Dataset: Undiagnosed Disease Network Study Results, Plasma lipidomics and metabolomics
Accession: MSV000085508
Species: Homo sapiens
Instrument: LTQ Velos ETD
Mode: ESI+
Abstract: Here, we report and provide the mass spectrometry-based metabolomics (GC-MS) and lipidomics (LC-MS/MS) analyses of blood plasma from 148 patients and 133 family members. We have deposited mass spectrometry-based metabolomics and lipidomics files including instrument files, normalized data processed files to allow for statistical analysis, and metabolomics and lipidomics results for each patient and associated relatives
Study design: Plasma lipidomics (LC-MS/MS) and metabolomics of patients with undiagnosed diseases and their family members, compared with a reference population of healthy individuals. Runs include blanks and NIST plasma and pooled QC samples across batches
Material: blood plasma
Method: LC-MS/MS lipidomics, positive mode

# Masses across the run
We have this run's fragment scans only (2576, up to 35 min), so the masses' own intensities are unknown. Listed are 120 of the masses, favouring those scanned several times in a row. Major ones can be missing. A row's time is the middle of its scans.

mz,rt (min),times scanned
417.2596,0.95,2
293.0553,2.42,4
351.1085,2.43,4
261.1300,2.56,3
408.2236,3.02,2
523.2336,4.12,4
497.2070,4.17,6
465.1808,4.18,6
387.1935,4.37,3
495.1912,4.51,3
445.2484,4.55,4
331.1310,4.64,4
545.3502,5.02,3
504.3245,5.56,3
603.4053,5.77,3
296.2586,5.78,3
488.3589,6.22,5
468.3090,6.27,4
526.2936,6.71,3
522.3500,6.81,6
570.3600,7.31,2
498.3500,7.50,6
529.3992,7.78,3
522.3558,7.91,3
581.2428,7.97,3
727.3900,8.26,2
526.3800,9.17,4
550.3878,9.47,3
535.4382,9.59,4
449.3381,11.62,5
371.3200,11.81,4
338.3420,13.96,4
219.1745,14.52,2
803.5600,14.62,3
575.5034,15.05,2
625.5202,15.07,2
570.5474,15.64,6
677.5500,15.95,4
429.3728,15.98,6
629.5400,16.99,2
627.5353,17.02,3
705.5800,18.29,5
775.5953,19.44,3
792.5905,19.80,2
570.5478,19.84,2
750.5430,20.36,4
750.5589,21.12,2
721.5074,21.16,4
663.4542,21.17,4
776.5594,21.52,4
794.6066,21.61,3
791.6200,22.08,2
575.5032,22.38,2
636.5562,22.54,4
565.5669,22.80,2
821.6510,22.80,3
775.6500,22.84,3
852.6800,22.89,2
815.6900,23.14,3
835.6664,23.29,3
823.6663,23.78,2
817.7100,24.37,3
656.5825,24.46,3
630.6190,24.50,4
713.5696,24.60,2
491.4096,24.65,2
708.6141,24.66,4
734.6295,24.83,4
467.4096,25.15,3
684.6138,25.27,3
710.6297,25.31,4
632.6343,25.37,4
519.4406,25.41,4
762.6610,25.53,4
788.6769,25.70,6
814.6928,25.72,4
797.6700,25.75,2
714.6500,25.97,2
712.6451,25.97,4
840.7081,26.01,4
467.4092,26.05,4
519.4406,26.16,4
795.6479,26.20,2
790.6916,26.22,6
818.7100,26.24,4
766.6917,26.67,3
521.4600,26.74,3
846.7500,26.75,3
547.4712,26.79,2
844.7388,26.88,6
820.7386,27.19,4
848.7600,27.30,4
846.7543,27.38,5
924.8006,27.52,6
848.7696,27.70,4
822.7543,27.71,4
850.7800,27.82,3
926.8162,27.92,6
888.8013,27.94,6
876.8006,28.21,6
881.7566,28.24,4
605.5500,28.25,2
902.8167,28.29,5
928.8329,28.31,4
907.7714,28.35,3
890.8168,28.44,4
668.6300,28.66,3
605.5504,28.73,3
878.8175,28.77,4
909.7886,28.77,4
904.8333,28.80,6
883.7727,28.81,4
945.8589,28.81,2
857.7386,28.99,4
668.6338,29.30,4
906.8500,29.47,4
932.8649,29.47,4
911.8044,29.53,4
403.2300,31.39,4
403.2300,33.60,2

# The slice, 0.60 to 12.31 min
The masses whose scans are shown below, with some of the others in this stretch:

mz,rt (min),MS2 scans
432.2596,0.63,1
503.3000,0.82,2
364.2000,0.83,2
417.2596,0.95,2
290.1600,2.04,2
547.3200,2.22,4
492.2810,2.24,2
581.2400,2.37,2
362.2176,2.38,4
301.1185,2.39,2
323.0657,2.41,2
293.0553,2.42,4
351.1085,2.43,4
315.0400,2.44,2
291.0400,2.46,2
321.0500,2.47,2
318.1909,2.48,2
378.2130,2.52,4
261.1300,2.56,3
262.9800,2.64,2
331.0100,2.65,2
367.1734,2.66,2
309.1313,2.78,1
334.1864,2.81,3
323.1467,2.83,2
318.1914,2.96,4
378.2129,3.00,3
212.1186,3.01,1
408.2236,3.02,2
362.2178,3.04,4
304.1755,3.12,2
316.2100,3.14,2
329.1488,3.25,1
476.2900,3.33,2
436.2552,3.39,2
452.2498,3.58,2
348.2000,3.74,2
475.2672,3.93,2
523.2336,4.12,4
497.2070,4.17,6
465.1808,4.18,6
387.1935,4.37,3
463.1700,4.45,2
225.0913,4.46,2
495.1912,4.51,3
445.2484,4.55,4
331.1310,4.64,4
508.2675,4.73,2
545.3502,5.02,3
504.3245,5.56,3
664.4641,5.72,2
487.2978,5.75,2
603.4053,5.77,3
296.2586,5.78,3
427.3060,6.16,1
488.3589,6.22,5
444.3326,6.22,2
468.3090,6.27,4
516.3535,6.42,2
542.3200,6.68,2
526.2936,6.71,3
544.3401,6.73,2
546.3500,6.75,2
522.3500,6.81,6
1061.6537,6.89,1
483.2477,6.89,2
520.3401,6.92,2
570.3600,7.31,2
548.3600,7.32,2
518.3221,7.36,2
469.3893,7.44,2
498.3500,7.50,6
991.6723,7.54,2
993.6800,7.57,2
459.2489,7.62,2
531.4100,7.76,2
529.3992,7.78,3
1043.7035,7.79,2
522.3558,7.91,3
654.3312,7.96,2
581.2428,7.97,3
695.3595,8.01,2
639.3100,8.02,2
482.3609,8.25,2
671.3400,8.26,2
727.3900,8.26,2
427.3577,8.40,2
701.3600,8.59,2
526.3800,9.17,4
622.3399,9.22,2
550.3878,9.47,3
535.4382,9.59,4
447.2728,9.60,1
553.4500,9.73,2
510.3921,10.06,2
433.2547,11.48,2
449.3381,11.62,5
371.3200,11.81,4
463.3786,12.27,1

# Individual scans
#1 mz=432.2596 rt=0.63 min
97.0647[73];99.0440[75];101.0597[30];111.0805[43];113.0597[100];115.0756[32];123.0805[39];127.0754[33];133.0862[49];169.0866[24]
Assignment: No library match. Candidate ion formulas, none certain: C21H38NO8+, score 0.81. If right, neutral C21H34O8, [M+NH4]+. Under C21H38NO8+: fragment formulas: 169.0866 C9H13O3+, 133.0862 C6H13O3+, 127.0754 C7H11O2+, 123.0805 C8H11O+, 115.0756 C6H11O2+, 113.0597 C6H9O2+, 111.0805 C7H11O+, 101.0597 C5H9O2+, 99.0440 C5H7O2+, 97.0647 C6H9O+.

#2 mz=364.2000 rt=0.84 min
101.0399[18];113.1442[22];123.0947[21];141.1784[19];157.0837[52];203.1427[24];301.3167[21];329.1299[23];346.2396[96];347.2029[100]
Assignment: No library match. Formula: undetermined.

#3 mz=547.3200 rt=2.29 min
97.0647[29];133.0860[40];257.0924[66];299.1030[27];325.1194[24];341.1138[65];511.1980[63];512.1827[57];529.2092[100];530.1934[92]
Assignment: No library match. Formula: undetermined. Low-mass fragments fit 133.0860 C6H13O3+.

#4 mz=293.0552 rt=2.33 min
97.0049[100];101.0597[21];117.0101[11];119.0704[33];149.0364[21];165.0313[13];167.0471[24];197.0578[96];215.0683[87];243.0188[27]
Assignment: Reads as inorganic or metal-containing ion. A better scan would help confirm this. Confidence 0.78.

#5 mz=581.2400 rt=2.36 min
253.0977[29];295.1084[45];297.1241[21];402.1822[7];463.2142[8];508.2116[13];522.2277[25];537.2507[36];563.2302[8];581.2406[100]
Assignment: Ion C33H33N4O6+, likely [M+H]+ of C33H32N4O6; structure open. Confidence 0.75.
Fragment ions: 253.0977: C15H13N2O2+; 295.1084: C17H15N2O3+; 297.1241: C17H17N2O3+; 402.1822: C24H24N3O3+ (C9H9NO3 lost); 508.2116: C32H30NO5+ (CH3N3O lost); 537.2507: C32H33N4O4+ (CO2 lost); 563.2302: C33H31N4O5+ (H2O lost); 581.2406: C33H33N4O6+ precursor

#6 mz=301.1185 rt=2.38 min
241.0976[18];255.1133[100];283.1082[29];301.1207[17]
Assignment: Ion C16H17N2O4+, likely [M+H]+ of C16H16N2O4; structure open. Confidence 0.86.
Candidates for C16H16N2O4 [M+H]+, with the chance of each: C=CC1=C(C)C(=CC2=C(C)C(=CCC(=O)O)C(=O)N2)NC1=O (in silico): 0.05; C=CC1=C(C)C(=O)NC1=CC1=C(C)C(=CCC(=O)O)C(=O)N1 (in silico): 0.05; other: 0.90
Fragment ions: 241.0976: C14H13N2O2+ (C2H4O2 lost); 255.1133: C15H15N2O2+ (CH2O2 lost); 283.1082: C16H15N2O3+ (H2O lost); 301.1207: C16H17N2O4+ precursor

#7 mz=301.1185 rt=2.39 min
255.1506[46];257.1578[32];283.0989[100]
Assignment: Ion formula probably C16H17N2O4+. Much of the strong signal is not assigned to this ion.

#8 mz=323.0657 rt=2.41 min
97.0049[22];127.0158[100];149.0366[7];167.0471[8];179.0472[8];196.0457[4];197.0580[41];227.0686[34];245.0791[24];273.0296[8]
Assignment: Ion formula probably C8H21O9P2+. Confidence 0.63.
Fragment ions: 97.0049: CH6O3P+; 127.0158: C2H8O4P+ (C6H13O5P lost); 149.0366: C5H10O3P+; 167.0471: C5H12O4P+ (C3H9O5P lost); 179.0472: C6H12O4P+; 197.0580: C6H14O5P+ (C2H7O4P lost); 227.0686: C7H16O6P+ (CH5O3P lost); 273.0296: C7H15O7P2+

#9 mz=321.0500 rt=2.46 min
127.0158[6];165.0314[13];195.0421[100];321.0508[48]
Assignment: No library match. Candidate ion formulas, none certain: C8H19O9P2+, score 0.80; C14H15ClNaO5+, score 0.14. If right, neutral C8H18O9P2, [M+H]+. Under C8H19O9P2+: fragments: 195.0421 C6H12O5P+, 165.0314 C5H10O4P+, 127.0158 C2H8O4P+.

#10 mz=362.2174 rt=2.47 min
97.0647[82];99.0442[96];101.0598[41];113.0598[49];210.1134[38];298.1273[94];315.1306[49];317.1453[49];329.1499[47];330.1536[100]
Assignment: Composition C17H32NO7+; not identified further. A better scan would help confirm this.

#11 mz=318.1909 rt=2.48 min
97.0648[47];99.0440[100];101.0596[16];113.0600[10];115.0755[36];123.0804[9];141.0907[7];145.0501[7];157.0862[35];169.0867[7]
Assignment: Ion C15H28NO6+, likely [M+NH4]+ of C15H24O6; structure open. Confidence 0.87.
Candidates for C15H24O6 [M+NH4]+, with the chance of each: CC=COC1C(C2COC(C)(C)O2)OC2OC(C)(C)OC21: 0.11; other: 0.89
Fragment ions: 97.0648: C6H9O+; 99.0440: C5H7O2+; 101.0596: C5H9O2+; 113.0600: C6H9O2+; 115.0755: C6H11O2+; 123.0804: C8H11O+ (C7H17NO5 lost); 141.0907: C8H13O2+ (C7H15NO4 lost); 145.0501: C6H9O4+ (C9H19NO2 lost); 157.0862: C8H13O3+ (C7H15NO3 lost); 169.0867: C9H13O3+ (C6H15NO3 lost)

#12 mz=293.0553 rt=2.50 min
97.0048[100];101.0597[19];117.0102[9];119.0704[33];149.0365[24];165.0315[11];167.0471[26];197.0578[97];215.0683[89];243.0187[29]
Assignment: Reads as inorganic or metal-containing ion. A better scan would help confirm this. Confidence 0.78.

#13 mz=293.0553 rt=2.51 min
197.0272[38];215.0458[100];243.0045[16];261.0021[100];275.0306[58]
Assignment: Reads as inorganic or metal-containing ion. A better scan would help confirm this. Confidence 0.78.

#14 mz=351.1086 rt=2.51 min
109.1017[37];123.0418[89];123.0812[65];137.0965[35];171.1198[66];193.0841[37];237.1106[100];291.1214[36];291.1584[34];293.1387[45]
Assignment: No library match. Formula: undetermined. Low-mass fragments fit 137.0965 C9H13O+, 123.0812 C8H11O+, 109.1017 C8H13+.

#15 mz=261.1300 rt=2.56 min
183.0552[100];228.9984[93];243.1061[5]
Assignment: Ion formula probably C10H22NaO6+. Another ion of the same compound would help confirm this. Much of the strong signal is not assigned to this ion.

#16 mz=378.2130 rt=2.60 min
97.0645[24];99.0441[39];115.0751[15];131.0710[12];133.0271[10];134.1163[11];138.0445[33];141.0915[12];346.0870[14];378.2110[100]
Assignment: Ion formula probably C17H32NO8+. Another ion of the same compound would help confirm this. Confidence 0.58.
Fragment ions: 97.0645: C6H9O+; 99.0441: C5H7O2+; 115.0751: C6H11O2+; 131.0710: C6H11O3+; 141.0915: C8H13O2+; 378.2110: C17H32NO8+ precursor

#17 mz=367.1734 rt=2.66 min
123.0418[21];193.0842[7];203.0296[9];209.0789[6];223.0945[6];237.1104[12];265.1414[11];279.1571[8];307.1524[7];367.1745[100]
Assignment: Ion C17H28NaO7+, likely [M+Na]+ of C17H28O7; structure open. Confidence 0.85.
Fragment ions: 123.0418: C5H8NaO2+; 193.0842: C9H14NaO3+ (C8H14O4 lost); 209.0789: C9H14NaO4+ (C8H14O3 lost); 223.0945: C10H16NaO4+ (C7H12O3 lost); 237.1104: C11H18NaO4+ (C6H10O3 lost); 265.1414: C13H22NaO4+ (C4H6O3 lost); 279.1571: C14H24NaO4+ (C3H4O3 lost); 307.1524: C15H24NaO5+ (C2H4O2 lost); 367.1745: C17H28NaO7+ precursor

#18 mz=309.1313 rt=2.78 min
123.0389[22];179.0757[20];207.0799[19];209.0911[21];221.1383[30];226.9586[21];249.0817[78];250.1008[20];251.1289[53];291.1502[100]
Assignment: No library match. Formula: undetermined.

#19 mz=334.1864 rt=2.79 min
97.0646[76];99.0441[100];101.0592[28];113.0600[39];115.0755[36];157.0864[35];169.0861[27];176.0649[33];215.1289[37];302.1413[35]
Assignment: Ion C15H28NO7+, likely [M+NH4]+ of C15H24O7; structure open. A better scan would help confirm this. Confidence 0.73.
Fragment ions: 97.0646: C6H9O+; 99.0441: C5H7O2+; 101.0592: C5H9O2+; 113.0600: C6H9O2+; 115.0755: C6H11O2+; 157.0864: C8H13O3+ (C7H15NO4 lost); 169.0861: C9H13O3+ (C6H15NO4 lost); 215.1289: C11H19O4+ (C4H9NO3 lost)

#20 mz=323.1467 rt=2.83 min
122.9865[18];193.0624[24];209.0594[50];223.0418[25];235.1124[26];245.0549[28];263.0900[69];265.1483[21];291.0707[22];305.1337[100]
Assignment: Ion formula probably C15H24NaO6+.

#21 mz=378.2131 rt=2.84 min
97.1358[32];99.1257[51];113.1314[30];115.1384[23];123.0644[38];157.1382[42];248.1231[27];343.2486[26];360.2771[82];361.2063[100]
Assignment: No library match. Formula: undetermined.

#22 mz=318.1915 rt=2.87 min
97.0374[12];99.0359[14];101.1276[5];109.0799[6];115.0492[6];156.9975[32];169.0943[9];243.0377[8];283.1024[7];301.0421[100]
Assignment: Composition C15H28NO6+; not identified further. A better scan would help confirm this. Much of the strong signal is not assigned to this ion.

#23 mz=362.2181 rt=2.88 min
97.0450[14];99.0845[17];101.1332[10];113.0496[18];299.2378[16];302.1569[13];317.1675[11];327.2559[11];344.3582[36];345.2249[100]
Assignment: Ion formula probably C17H32NO7+. A better scan would help confirm this. Much of the strong signal is not assigned to this ion.

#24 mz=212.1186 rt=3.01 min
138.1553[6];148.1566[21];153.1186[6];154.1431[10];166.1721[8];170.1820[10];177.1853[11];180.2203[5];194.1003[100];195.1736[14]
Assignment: Ion formula probably C13H14N3+. A better scan would help confirm this. Much of the strong signal is not assigned to this ion.

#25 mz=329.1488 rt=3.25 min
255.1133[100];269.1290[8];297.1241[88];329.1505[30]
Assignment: Ion C18H21N2O4+, likely [M+H]+ of C18H20N2O4; structure open. Confidence 0.94.
Candidates for C18H20N2O4 [M+H]+, with the chance of each: C=CC1=C(C)C(=O)NC1=Cc1[nH]c(C=O)c(CCC(=O)OC)c1C: 0.07; CCC1=C2CCc3c([nH]c(C=O)c3CCC(=O)OC)C=C2NC1=O: 0.07; C=CC1=C(C)C(=Cc2[nH]c(C=O)c(CCC(=O)OC)c2C)NC1=O: 0.07; other: 0.79
Fragment ions: 255.1133: C15H15N2O2+ (C3H6O2 lost); 269.1290: C16H17N2O2+ (C2H4O2 lost); 297.1241: C17H17N2O3+ (CH4O lost); 329.1505: C18H21N2O4+ precursor

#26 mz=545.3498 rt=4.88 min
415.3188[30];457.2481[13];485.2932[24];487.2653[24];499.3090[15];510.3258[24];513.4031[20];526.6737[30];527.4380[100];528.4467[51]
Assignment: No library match. Formula: undetermined. Mass differences fit C2H6O to 499.3090.

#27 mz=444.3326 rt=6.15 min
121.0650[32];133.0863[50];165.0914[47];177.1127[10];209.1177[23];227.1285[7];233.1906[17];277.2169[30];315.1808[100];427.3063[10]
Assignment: Composition C24H46NO6+; not identified further. Confidence 1.00. Class: Benzene and substituted derivatives.
Fragment ions: 121.0650: C8H9O+; 165.0914: C10H13O2+; 209.1177: C12H17O3+; 227.1285: C12H19O4+; 233.1906: C16H25O+; 315.1808: C16H27O6+ (C8H19N lost); 427.3063: C24H43O6+ (NH3 lost)

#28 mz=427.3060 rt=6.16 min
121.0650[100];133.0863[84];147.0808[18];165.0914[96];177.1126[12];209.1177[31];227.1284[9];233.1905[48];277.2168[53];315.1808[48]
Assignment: Tentatively CC(C)(C)CC(C)(C)c1ccc(OCCOCCOCCOCCOCCO)cc1 (C24H42O6, [M+H]+). Confidence 0.69.
Candidates for C24H42O6 [M+H]+, with the chance of each: CC(C)(C)CC(C)(C)c1ccc(OCCOCCOCCOCCOCCO)cc1: 0.69; CCCCCC(C)(C)c1ccc(OCCOCCOCCOCCOCCO)cc1: 0.04; other: 0.27
Fragment ions: 121.0650: C8H9O+; 147.0808: C10H11O+; 165.0914: C10H13O2+; 209.1177: C12H17O3+; 227.1284: C12H19O4+; 233.1905: C16H25O+ (C8H18O5 lost); 277.2168: C18H29O2+ (C6H14O4 lost); 315.1808: C16H27O6+ (C8H16 lost)

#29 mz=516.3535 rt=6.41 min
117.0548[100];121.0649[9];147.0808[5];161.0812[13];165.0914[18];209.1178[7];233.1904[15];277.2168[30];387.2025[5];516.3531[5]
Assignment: Ion C27H50NO8+, likely [M+NH4]+ of C27H46O8; structure open. Confidence 0.99.
Candidates for C27H46O8 [M+NH4]+, with the chance of each: COC(=O)COCCOCCOCCOCCOCCOc1ccc(C(C)(C)CC(C)(C)C)cc1 (in silico): 0.23; other: 0.77
Fragment ions: 117.0548: C5H9O3+; 121.0649: C8H9O+; 147.0808: C10H11O+; 161.0812: C7H13O4+; 165.0914: C10H13O2+; 209.1178: C12H17O3+; 233.1904: C16H25O+; 277.2168: C18H29O2+; 387.2025: C19H31O8+ (C8H19N lost); 516.3531: C27H50NO8+ precursor

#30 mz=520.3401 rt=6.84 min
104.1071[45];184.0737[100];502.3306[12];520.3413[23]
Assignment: Lipid: LPC 18:2 (C26H50NO7P, [M+H]+). The chain is known only by its carbons and double bonds.
Fragment ions: 104.1071: C5H14NO+; 184.0737: C5H15NO4P+; 502.3306: C26H49NO6P+ (H2O lost); 520.3413: C26H51NO7P+ precursor

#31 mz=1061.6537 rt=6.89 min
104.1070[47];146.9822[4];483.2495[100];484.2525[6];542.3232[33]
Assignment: Appears at about the same time as scan 30, and the two masses fit one molecule, C26H50NO7P, as [M+H]+ there and [2M+Na]+ here. So this ion is probably C52H100N2NaO14P2+.
Fragment ions: 104.1070: C5H14NO+; 146.9822: C2H5NaO4P+

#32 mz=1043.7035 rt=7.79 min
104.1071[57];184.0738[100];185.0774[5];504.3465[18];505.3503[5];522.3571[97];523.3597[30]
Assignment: Composition C52H105N2O14P2+; not identified further. Confidence 0.99. Class: Glycerophospholipids.
Fragment ions: 104.1071: C5H14NO+; 184.0738: C5H15NO4P+

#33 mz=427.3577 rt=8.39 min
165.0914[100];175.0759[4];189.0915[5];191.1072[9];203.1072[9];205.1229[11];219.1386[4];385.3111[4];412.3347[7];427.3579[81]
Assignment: Composition C29H47O2+; not identified further. Confidence 0.94.
Fragment ions: 165.0914: C10H13O2+; 175.0759: C11H11O2+; 189.0915: C12H13O2+; 191.1072: C12H15O2+; 203.1072: C13H15O2+; 205.1229: C13H17O2+; 219.1386: C14H19O2+; 385.3111: C26H41O2+ (C3H6 lost); 427.3579: C29H47O2+ precursor

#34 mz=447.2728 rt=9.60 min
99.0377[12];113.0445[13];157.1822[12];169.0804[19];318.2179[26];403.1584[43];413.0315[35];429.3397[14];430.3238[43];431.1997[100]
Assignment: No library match. Formula: undetermined.

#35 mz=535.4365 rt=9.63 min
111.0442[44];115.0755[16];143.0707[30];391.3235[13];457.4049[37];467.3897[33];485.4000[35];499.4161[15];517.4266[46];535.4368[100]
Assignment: Ion formula probably C33H59O5+. Confidence 0.75.
Fragment ions: 111.0442: C6H7O2+; 115.0755: C6H11O2+; 143.0707: C7H11O3+; 457.4049: C31H53O2+ (C2H6O3 lost); 467.3897: C32H51O2+; 485.4000: C32H53O3+; 499.4161: C33H55O3+ (2 H2O lost); 517.4266: C33H57O4+ (H2O lost); 535.4368: C33H59O5+ precursor

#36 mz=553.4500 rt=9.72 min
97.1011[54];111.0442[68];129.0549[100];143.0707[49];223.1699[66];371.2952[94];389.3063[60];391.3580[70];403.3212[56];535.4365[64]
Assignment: Ion formula probably C33H61O6+. Confidence 0.54.
Fragment ions: 97.1011: C7H13+; 111.0442: C6H7O2+; 129.0549: C6H9O3+; 143.0707: C7H11O3+; 223.1699: C14H23O2+; 391.3580: C26H47O2+ (C7H14O4 lost); 535.4365: C33H59O5+ (H2O lost)

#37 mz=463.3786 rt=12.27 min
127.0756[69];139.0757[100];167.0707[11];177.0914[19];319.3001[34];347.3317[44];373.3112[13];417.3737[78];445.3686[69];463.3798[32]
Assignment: Composition C29H51O4+; not identified further. Confidence 0.99.
Fragment ions: 127.0756: C7H11O2+; 139.0757: C8H11O2+; 167.0707: C9H11O3+; 177.0914: C11H13O2+; 319.3001: C22H39O+ (C7H12O3 lost); 347.3317: C24H43O+ (C5H8O3 lost); 373.3112: C25H41O2+ (C4H10O2 lost); 417.3737: C28H49O2+ (CH2O2 lost); 445.3686: C29H49O3+ (H2O lost); 463.3798: C29H51O4+ precursor

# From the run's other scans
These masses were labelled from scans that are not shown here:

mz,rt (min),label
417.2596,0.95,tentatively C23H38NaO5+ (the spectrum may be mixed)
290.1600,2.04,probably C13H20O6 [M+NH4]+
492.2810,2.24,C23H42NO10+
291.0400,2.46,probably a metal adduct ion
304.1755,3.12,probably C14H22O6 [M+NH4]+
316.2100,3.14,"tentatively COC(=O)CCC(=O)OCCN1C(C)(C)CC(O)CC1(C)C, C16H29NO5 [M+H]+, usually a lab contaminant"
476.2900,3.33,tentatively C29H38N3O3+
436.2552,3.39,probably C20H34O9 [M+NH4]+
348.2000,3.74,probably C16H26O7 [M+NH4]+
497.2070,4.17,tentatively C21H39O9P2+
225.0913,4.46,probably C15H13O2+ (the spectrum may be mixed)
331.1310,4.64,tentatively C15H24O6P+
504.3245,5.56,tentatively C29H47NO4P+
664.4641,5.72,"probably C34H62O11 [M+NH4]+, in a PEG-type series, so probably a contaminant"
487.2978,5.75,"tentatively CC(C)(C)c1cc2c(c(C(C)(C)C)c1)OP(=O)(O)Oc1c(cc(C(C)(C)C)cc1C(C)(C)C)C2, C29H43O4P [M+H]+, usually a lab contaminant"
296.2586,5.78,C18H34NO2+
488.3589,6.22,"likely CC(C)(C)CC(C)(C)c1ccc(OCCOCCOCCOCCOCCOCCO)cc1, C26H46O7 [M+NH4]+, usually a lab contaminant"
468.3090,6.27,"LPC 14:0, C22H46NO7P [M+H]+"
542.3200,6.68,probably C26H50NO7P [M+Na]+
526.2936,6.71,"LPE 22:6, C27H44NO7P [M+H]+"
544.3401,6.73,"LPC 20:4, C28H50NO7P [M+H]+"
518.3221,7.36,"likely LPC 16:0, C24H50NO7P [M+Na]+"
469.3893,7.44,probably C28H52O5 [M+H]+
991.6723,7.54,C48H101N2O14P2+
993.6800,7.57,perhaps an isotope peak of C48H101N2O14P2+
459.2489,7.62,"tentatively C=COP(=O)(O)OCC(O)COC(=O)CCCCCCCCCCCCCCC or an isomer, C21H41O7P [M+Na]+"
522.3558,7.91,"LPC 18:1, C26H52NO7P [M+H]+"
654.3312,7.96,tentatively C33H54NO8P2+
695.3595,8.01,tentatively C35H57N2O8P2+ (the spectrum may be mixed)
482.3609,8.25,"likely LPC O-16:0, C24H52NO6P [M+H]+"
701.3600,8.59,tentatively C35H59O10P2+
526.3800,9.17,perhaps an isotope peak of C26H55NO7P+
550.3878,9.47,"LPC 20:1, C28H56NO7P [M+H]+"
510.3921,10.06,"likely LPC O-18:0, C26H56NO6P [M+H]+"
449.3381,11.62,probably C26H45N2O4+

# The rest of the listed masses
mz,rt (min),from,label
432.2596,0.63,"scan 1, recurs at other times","unknown (perhaps background, or a peak's tail)"
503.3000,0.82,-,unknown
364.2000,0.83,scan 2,unknown
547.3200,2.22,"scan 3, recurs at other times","unknown (perhaps background, or a peak's tail)"
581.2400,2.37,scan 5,probably C33H32N4O6 [M+H]+
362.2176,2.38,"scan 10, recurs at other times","probably C17H32NO7+ (perhaps background, or a peak's tail)"
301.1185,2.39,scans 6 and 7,probably C16H16N2O4 [M+H]+
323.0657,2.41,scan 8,tentatively C8H21O9P2+
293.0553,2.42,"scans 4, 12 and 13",probably an inorganic or metal-containing ion
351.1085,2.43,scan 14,unknown
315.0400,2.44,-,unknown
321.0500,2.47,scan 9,unknown
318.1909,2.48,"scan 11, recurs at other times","probably C15H24O6 [M+NH4]+ (perhaps background, or a peak's tail)"
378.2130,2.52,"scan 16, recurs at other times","tentatively C17H32NO8+ (perhaps background, or a peak's tail)"
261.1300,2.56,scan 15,tentatively C10H22NaO6+ (the spectrum may be mixed)
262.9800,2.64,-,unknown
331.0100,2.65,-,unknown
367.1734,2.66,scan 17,probably C17H28O7 [M+Na]+
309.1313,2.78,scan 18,unknown
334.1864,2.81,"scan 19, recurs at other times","probably C15H24O7 [M+NH4]+ (perhaps background, or a peak's tail)"
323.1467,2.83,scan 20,tentatively C15H24NaO6+
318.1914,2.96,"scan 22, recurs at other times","probably C15H28NO6+ (the spectrum may be mixed) (perhaps background, or a peak's tail)"
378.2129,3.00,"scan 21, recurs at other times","unknown (perhaps background, or a peak's tail)"
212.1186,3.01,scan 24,tentatively C13H14N3+ (the spectrum may be mixed)
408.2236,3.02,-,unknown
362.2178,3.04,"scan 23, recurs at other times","tentatively C17H32NO7+ (the spectrum may be mixed) (perhaps background, or a peak's tail)"
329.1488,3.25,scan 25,probably C18H20N2O4 [M+H]+
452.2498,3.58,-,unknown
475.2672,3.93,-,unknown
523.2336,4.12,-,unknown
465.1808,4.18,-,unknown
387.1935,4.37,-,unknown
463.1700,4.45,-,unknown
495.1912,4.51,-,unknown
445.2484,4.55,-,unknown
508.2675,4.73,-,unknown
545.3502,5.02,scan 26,unknown
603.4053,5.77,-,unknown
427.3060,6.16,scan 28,"tentatively CC(C)(C)CC(C)(C)c1ccc(OCCOCCOCCOCCOCCO)cc1, C24H42O6 [M+H]+, usually a lab contaminant"
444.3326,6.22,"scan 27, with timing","probably [M+NH4]+ of the molecule that gives 427.3060 (tentatively CC(C)(C)CC(C)(C)c1ccc(OCCOCCOCCOCCOCCO)cc1), usually a lab contaminant"
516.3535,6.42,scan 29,probably C27H46O8 [M+NH4]+
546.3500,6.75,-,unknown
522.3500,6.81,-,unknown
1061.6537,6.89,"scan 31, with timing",probably [2M+Na]+ of the molecule that gives 520.3401 (LPC 18:2)
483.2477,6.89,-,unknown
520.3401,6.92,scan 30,"LPC 18:2, C26H50NO7P [M+H]+"
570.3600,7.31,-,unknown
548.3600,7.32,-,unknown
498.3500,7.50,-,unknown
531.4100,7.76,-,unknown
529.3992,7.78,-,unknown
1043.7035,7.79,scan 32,C52H105N2O14P2+
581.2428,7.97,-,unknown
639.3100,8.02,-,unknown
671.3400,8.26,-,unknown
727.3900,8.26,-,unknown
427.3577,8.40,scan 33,C29H47O2+
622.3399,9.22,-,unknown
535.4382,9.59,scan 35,tentatively C33H59O5+
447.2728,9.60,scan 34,unknown
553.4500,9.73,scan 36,tentatively C33H61O6+
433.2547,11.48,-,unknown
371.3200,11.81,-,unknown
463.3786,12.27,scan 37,C29H51O4+

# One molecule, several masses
- At 6.16 min, 2 masses probably come from one molecule, tentatively CC(C)(C)CC(C)(C)c1ccc(OCCOCCOCCOCCOCCO)cc1 (C24H42O6), usually a lab contaminant: 427.3060 [M+H]+ and 444.3326 [M+NH4]+.
- At 6.92 min, 2 masses probably come from one molecule, LPC 18:2 (C26H50NO7P): 520.3401 [M+H]+ and 1061.6537 [2M+Na]+.